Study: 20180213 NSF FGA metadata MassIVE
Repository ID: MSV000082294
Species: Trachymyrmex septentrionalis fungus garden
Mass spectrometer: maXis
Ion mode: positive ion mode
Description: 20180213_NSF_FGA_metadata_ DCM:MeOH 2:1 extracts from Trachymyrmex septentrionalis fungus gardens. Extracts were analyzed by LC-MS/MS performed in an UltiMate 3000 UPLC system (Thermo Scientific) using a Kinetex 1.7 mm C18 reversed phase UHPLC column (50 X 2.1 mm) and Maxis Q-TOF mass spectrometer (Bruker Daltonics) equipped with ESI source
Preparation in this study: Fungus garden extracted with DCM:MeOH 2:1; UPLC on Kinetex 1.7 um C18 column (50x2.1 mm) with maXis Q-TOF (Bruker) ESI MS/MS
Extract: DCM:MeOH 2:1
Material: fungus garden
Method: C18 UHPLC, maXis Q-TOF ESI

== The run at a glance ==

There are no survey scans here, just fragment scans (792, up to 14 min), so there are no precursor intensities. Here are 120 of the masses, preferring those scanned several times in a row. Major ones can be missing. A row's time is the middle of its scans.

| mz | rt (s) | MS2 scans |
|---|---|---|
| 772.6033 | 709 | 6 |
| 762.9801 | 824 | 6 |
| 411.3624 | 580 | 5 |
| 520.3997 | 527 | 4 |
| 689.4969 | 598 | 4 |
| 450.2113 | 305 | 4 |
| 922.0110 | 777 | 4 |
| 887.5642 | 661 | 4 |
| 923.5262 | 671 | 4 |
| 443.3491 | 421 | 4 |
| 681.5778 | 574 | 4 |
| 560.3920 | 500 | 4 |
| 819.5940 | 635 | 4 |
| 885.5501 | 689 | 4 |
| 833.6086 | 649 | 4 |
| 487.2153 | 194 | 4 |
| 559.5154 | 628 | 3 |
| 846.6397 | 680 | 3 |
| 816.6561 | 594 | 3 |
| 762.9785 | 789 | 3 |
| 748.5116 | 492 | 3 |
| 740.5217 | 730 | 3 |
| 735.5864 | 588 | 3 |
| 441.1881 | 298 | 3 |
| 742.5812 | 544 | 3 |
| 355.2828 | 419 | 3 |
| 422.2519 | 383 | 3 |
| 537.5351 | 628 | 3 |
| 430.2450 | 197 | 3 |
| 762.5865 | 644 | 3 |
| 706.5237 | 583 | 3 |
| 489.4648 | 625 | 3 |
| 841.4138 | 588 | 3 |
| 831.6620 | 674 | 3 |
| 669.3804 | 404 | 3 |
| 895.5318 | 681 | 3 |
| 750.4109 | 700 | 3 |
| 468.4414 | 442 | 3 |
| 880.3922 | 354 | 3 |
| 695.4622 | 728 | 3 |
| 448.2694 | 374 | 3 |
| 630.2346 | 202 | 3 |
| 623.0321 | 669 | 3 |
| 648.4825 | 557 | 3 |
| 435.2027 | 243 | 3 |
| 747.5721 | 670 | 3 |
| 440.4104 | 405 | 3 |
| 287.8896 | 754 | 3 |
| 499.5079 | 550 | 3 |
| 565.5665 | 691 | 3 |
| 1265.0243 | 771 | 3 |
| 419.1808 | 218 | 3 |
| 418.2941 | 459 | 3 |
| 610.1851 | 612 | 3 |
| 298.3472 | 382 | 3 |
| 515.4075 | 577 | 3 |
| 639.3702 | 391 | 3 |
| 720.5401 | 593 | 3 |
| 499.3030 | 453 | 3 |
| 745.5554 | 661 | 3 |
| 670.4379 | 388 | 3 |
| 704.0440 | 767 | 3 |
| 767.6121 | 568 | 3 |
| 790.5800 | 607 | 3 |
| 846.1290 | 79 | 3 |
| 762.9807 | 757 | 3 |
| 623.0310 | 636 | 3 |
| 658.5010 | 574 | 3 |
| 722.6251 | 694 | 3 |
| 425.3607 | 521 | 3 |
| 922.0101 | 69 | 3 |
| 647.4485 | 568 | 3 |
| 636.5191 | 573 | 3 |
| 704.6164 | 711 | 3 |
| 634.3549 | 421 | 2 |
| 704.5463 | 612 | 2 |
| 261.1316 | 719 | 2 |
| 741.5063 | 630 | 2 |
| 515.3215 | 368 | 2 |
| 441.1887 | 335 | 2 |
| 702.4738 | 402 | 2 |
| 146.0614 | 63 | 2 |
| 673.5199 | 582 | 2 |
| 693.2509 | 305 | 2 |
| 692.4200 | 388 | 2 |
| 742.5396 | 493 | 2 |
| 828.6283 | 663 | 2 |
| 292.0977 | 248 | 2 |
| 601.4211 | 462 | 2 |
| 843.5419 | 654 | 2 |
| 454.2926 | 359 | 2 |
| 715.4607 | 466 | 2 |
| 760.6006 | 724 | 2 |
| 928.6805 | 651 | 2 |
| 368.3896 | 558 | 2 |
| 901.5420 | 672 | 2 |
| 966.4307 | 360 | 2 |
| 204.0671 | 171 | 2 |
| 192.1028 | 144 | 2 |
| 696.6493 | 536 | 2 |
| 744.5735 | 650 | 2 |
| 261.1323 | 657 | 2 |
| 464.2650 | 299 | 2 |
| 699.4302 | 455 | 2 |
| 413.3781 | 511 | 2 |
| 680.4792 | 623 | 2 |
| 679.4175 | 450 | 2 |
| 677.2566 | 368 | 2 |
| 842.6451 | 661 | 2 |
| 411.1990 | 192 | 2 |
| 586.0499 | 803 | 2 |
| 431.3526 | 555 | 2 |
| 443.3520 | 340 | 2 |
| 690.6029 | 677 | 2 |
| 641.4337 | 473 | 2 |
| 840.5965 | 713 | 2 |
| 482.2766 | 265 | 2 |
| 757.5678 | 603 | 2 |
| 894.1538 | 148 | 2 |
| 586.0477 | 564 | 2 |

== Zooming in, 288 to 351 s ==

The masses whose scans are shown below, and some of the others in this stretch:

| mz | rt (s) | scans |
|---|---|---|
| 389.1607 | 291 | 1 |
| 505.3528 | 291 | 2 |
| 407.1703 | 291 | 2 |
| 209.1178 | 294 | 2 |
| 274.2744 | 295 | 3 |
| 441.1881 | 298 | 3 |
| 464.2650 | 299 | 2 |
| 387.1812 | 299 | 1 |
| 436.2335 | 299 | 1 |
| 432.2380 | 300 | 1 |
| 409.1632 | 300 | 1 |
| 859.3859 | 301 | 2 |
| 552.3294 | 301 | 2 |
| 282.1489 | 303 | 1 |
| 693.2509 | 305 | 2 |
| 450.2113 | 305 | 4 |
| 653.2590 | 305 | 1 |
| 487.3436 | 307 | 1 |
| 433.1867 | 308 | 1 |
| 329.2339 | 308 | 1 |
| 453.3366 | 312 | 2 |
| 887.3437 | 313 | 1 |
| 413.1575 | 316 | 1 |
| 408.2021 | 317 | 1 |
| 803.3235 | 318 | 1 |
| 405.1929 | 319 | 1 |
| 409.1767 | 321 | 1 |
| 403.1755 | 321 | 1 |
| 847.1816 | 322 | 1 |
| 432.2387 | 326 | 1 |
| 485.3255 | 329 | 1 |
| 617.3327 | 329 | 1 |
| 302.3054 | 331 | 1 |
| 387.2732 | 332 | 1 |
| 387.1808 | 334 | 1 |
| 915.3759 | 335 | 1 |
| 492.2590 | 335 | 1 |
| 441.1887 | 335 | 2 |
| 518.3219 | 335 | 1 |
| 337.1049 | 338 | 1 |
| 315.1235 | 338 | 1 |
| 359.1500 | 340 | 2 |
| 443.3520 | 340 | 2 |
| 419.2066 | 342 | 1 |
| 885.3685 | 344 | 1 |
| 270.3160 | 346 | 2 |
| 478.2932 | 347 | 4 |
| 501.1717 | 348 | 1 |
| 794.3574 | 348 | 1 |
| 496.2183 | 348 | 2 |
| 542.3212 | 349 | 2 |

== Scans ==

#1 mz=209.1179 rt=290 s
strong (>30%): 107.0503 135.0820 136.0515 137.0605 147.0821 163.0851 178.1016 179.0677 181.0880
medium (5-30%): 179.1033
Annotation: Ion formula C12H17O3+; adduct and structure open. This scan alone may not settle the call. Some main peaks are unassigned, so the spectrum may be mixed.

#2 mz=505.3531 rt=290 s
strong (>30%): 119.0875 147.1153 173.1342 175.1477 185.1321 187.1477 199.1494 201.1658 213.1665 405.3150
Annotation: Ion formula C30H49O6+; adduct and structure open.

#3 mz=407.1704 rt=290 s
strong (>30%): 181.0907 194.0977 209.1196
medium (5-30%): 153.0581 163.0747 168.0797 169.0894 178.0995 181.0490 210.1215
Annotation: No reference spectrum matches. Formula candidates: C20H25F2N4OS+, score 0.83. The first would be C20H24F2N4OS as [M+H]+. If C20H25F2N4OS+: assigned product ions: 178.0995 C6H16N3OS+, 168.0797 C12H10N+.

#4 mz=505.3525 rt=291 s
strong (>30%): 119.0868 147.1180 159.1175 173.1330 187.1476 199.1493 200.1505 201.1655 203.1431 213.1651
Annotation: Ion formula C30H49O6+; adduct and structure open.

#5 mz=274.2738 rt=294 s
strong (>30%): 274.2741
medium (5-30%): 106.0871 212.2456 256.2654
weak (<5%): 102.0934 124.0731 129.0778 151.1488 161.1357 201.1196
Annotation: Ion formula C16H36NO2+; adduct and structure open.

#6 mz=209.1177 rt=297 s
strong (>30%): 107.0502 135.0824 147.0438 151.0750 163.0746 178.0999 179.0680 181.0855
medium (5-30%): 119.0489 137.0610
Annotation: C12H17O3+; most likely C12H16O3 as [M+H]+. No structure assigned.
Chance of each structure for C12H16O3 [M+H]+:
- Isoelemicin, CC=Cc1cc(OC)c(OC)c(OC)c1: 0.24
- alpha-Asarone, CC=Cc1cc(OC)c(OC)cc1OC: 0.17
- not listed: 0.59
Assigned peaks:
- 181.0855: C10H13O3+ (loss of C2H4)
- 163.0746: C10H11O2+ (loss of C2H6O)
- 151.0750: C9H11O2+ (loss of C3H6O)
- 147.0438: C9H7O2+
- 119.0489: C8H7O+ (loss of C4H10O2)
- 107.0502: C7H7O+

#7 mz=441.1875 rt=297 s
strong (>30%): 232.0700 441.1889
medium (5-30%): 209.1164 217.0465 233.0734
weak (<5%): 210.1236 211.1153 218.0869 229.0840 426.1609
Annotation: C23H30NaO7+; most likely C23H30O7 as [M+Na]+. No structure assigned.
Chance of each structure for C23H30O7 [M+Na]+:
- COc1cc(CC(C)Oc2c(OC)cc(C=CCO)cc2OC)cc(OC)c1OC: 0.15
- not listed: 0.85
Assigned peaks:
- 441.1889: C23H30NaO7+ precursor
- 217.0465: C10H10NaO4+
- 209.1164: C12H17O3+

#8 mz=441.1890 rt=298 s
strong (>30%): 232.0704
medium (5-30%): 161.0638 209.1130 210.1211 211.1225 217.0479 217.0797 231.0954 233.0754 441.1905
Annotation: C23H30NaO7+; most likely C23H30O7 as [M+Na]+. No structure assigned. This scan alone may not settle the call.
Chance of each structure for C23H30O7 [M+Na]+:
- COc1cc(CC(C)Oc2c(OC)cc(C=CCO)cc2OC)cc(OC)c1OC: 0.12
- not listed: 0.88
Assigned peaks:
- 441.1905: C23H30NaO7+ precursor
- 209.1130: C10H18NaO3+

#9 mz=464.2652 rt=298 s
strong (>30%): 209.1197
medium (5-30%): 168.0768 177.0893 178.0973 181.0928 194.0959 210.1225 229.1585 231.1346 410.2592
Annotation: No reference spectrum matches. No formula scored well.

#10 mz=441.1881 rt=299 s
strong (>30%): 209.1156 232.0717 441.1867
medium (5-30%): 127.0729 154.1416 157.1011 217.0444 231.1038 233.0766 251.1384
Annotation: C23H30NaO7+; most likely C23H30O7 as [M+Na]+. No structure assigned. This scan alone may not settle the call.
Chance of each structure for C23H30O7 [M+Na]+:
- COc1cc(CC(C)Oc2c(OC)cc(C=CCO)cc2OC)cc(OC)c1OC: 0.12
- not listed: 0.88
Assigned peaks:
- 441.1867: C23H30NaO7+ precursor
- 251.1384: C16H20NaO+
- 157.1011: C12H13+
- 127.0729: C5H12NaO2+

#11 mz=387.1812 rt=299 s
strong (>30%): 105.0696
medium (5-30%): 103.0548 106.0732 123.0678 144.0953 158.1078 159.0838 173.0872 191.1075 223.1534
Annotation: C22H27O6+; most likely C22H26O6 as [M+H]+. No structure assigned. This scan alone may not settle the call.
Chance of each structure for C22H26O6 [M+H]+:
- Cc1ccc(C2OC3COC(c4ccc(C)cc4)OC3C(C(O)CO)O2)cc1: 0.46
- Cc1ccc(C2OCC(C3OC(c4ccc(C)cc4)OC3C(O)CO)O2)cc1: 0.05
- Cc1ccc(C2OCC(C(O)C(O)C3COC(c4ccc(C)cc4)O3)O2)cc1: 0.03
- not listed: 0.46
Assigned peaks:
- 191.1075: C12H15O2+
- 105.0696: C8H9+
- 103.0548: C8H7+

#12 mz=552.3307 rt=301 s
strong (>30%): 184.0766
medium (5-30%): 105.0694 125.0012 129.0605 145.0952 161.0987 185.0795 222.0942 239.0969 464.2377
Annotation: Ion formula C26H51NO9P+; adduct and structure open. This scan alone may not settle the call.
Assigned peaks:
- 464.2377: C21H39NO8P+ (loss of C5H12O)
- 184.0766: C12H10NO+
- 105.0694: C8H9+

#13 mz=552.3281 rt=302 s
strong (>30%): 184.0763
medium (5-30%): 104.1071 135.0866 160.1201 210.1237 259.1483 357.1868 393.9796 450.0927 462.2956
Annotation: Ion formula probably C26H51NO9P+.
Assigned peaks:
- 462.2956: C23H45NO6P+ (loss of C3H6O3)
- 259.1483: C20H19+
- 210.1237: C8H21NO3P+
- 184.0763: C12H10NO+
- 104.1071: C5H14NO+

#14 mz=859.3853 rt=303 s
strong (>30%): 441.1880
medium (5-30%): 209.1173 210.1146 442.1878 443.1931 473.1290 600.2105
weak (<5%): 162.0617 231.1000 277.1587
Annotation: Comes out with scan 7, and the two masses fit one molecule, C23H30O7, as [M+Na]+ there and [2M+Na]+ here. So this ion is probably C46H60NaO14+.
Assigned peaks:
- 277.1587: C20H21O+
- 209.1173: C12H17O3+

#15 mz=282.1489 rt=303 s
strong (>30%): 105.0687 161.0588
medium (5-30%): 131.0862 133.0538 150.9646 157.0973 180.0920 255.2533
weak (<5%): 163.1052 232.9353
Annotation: Ion formula probably C18H20NO2+.
Assigned peaks:
- 161.0588: C10H9O2+
- 131.0862: C10H11+
- 105.0687: C8H9+

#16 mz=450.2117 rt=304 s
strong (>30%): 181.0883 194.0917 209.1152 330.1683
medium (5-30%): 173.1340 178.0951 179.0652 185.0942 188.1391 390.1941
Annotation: Ion formula probably C23H32NO8+.
Assigned peaks:
- 330.1683: C19H24NO4+
- 209.1152: C12H17O3+
- 185.0942: C13H13O+

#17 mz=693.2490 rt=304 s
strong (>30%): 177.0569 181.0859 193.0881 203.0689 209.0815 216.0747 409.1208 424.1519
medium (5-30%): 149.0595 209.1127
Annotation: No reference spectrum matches. No formula scored well.

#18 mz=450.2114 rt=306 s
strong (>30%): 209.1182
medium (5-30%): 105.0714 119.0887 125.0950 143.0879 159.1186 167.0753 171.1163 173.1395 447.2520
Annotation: Ion formula probably C23H32NO8+. This scan alone may not settle the call.

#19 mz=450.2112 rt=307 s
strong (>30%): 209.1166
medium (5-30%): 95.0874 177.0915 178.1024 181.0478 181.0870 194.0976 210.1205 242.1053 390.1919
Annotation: Ion formula probably C23H32NO8+.
Assigned peaks:
- 390.1919: C21H28NO6+ (loss of C2H4O2)
- 209.1166: C12H17O3+
- 194.0976: C14H12N+
- 181.0870: C10H13O3+
- 181.0478: C9H9O4+
- 177.0915: C11H13O2+

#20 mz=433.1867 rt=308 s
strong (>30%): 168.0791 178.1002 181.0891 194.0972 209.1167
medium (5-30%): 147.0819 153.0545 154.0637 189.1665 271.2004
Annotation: Ion formula probably C23H29O8+. Another ion of the same compound would help confirm this.

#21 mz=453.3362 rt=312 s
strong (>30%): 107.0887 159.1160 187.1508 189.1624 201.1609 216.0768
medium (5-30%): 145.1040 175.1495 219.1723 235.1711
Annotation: Ion formula C30H45O3+; adduct and structure open. Some main peaks are unassigned, so the spectrum may be mixed.

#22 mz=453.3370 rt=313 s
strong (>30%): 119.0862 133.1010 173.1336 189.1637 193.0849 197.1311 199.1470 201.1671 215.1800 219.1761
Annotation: Ion formula C30H45O3+; adduct and structure open.
Assigned peaks:
- 215.1800: C16H23+
- 199.1470: C15H19+
- 197.1311: C15H17+
- 193.0849: C11H13O3+
- 189.1637: C14H21+
- 133.1010: C10H13+
- 119.0862: C9H11+

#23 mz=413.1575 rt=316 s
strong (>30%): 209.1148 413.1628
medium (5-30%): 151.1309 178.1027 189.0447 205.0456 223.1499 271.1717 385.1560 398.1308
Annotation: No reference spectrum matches. No formula scored well.

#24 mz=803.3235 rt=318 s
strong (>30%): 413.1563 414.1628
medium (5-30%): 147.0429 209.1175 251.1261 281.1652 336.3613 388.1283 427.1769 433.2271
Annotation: C42H52NaO14+; most likely C21H26O7 as [2M+Na]+. No structure assigned. Likely class: Benzene and substituted derivatives. Another ion of the same compound would help confirm this.
Assigned peaks:
- 433.2271: C17H37O12+
- 209.1175: C12H17O3+
- 147.0429: C9H7O2+

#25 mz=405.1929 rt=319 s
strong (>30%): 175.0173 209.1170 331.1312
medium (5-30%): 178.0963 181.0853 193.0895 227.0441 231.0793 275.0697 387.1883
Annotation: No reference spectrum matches. No formula scored well.

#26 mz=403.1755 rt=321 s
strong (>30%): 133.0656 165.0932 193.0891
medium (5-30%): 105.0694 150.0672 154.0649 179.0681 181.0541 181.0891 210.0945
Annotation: C22H27O7+; most likely C22H26O7 as [M+H]+. No structure assigned. Some main peaks are unassigned, so the spectrum may be mixed.

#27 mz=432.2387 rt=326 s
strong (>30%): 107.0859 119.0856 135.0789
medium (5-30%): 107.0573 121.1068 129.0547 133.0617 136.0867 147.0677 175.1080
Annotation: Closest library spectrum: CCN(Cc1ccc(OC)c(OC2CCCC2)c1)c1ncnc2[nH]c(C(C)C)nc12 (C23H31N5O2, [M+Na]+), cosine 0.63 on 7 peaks; too weak to name it. No formula scored well. Fragments with one fitting formula: 119.0856 C9H11+, 107.0859 C8H11+.

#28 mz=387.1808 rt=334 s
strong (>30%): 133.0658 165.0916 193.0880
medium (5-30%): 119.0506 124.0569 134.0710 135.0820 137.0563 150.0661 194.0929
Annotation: C22H27O6+; most likely C22H26O6 as [M+H]+. No structure assigned. Some main peaks are unassigned, so the spectrum may be mixed.

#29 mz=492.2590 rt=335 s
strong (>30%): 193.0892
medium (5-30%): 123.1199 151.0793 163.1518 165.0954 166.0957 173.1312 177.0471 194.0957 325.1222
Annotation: Ion formula probably C26H38NO8+.
Assigned peaks:
- 194.0957: C14H12N+
- 173.1312: C13H17+

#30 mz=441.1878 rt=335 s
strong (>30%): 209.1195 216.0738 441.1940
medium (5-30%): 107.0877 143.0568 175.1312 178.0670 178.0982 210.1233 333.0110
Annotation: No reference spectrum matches. No formula scored well.

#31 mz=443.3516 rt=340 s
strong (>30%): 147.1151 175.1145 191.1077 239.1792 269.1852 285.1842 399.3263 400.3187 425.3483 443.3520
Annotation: Ion formula probably C29H47O3+.

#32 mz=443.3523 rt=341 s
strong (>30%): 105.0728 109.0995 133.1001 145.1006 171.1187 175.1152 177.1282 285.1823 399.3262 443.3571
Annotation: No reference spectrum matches. No formula scored well. Fragments with one fitting formula: 145.1006 C11H13+.

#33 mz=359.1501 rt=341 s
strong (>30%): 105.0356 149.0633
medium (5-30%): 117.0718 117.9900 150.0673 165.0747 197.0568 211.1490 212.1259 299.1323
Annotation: Ion formula probably C20H23O6+. This scan alone may not settle the call. Some main peaks are unassigned, so the spectrum may be mixed.

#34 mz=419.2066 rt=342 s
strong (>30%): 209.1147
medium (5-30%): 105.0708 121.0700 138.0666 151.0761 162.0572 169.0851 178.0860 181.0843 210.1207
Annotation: C23H31O7+; most likely C23H30O7 as [M+H]+. No structure assigned. Some main peaks are unassigned, so the spectrum may be mixed.

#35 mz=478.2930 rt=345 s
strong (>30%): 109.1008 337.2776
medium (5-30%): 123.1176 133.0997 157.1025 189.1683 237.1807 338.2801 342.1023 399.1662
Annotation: Ion formula probably C23H45NO7P+.

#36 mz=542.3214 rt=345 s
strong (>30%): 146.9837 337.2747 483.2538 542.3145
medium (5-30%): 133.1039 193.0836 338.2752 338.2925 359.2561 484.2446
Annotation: Likely the lipid LPC 18:2 (C26H50NO7P, [M+Na]+).
Assigned peaks:
- 542.3145: C26H50NNaO7P+ precursor
- 484.2446: C22H40NNaO7P+ (loss of C4H10)
- 337.2747: C21H37O3+
- 193.0836: C9H14NaO3+
- 146.9837: C4H4O4P+

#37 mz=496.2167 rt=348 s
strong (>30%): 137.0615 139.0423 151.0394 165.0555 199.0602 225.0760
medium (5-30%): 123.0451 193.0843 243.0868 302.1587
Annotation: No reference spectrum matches. No formula scored well. Fragments with one fitting formula: 123.0451 C7H7O2+.

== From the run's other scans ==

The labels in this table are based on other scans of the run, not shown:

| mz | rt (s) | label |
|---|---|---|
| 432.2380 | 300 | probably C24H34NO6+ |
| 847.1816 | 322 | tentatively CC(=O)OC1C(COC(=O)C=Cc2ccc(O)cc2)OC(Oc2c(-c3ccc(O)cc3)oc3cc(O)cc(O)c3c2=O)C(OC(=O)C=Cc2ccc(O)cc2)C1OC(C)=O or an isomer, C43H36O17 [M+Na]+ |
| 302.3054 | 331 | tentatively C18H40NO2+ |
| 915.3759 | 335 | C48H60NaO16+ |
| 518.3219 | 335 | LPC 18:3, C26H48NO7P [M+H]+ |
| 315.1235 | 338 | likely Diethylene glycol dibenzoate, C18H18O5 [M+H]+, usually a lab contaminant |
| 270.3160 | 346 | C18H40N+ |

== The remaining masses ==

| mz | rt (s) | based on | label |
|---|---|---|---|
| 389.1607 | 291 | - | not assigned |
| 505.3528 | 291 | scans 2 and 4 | probably C30H49O6+ |
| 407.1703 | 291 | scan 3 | not assigned |
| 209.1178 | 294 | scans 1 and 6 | probably C12H16O3 [M+H]+ |
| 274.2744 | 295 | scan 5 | probably C16H36NO2+ |
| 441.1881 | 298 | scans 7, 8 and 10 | probably C23H30O7 [M+Na]+ |
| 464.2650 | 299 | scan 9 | not assigned |
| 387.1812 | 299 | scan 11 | probably C22H26O6 [M+H]+ |
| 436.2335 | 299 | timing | probably [M+NH4]+ of the molecule that gives 441.1881 (C23H30O7) |
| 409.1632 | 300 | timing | probably [M+Na]+ of the molecule that gives 387.1812 (C22H26O6) |
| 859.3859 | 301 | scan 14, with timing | probably [2M+Na]+ of the molecule that gives 441.1881 (C23H30O7) |
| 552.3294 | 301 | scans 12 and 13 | probably C26H51NO9P+ |
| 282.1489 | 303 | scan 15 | tentatively C18H20NO2+ |
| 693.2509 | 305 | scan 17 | not assigned |
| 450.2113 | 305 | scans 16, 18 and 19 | tentatively C23H32NO8+ |
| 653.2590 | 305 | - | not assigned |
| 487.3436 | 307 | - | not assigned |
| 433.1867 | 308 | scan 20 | tentatively C23H29O8+ |
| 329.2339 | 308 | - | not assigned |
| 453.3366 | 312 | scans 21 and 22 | probably C30H45O3+ (the spectrum may be mixed) |
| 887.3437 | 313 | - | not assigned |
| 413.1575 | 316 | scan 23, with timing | probably [M+Na]+ of the molecule that gives 803.3235 (C21H26O7) |
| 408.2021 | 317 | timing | probably [M+NH4]+ of the molecule that gives 803.3235 (C21H26O7) |
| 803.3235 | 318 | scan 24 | probably C21H26O7 [2M+Na]+ |
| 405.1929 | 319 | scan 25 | not assigned |
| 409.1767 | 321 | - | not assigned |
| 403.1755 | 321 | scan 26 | probably C22H26O7 [M+H]+ (the spectrum may be mixed) |
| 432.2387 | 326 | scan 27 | not assigned |
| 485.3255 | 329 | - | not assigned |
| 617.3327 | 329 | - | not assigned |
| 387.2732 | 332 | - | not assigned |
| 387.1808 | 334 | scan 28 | probably C22H26O6 [M+H]+ (the spectrum may be mixed) |
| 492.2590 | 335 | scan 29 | tentatively C26H38NO8+ |
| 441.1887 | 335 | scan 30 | not assigned |
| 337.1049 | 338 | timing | probably [M+Na]+ of the molecule that gives 315.1235 (likely Diethylene glycol dibenzoate), usually a lab contaminant |
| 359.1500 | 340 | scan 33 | tentatively C20H23O6+ (the spectrum may be mixed) |
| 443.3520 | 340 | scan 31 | tentatively C29H47O3+ |
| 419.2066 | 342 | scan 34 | probably C23H30O7 [M+H]+ (the spectrum may be mixed) |
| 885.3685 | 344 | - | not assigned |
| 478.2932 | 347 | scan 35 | tentatively C23H45NO7P+ |
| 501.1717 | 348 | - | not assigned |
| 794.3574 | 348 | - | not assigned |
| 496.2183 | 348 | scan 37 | not assigned |
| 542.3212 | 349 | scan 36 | likely LPC 18:2, C26H50NO7P [M+Na]+ |

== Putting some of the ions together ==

- At 298 s, 3 masses probably come from one molecule, C23H30O7: 441.1881 [M+Na]+, 436.2335 [M+NH4]+ and 859.3859 [2M+Na]+.
- At 299 s, 2 masses probably come from one molecule, C22H26O6: 387.1812 [M+H]+ and 409.1632 [M+Na]+.
- At 318 s, 3 masses probably come from one molecule, C21H26O7: 803.3235 [2M+Na]+, 413.1575 [M+Na]+ and 408.2021 [M+NH4]+.
- At 338 s, 2 masses probably come from one molecule, likely Diethylene glycol dibenzoate (C18H18O5), usually a lab contaminant: 315.1235 [M+H]+ and 337.1049 [M+Na]+.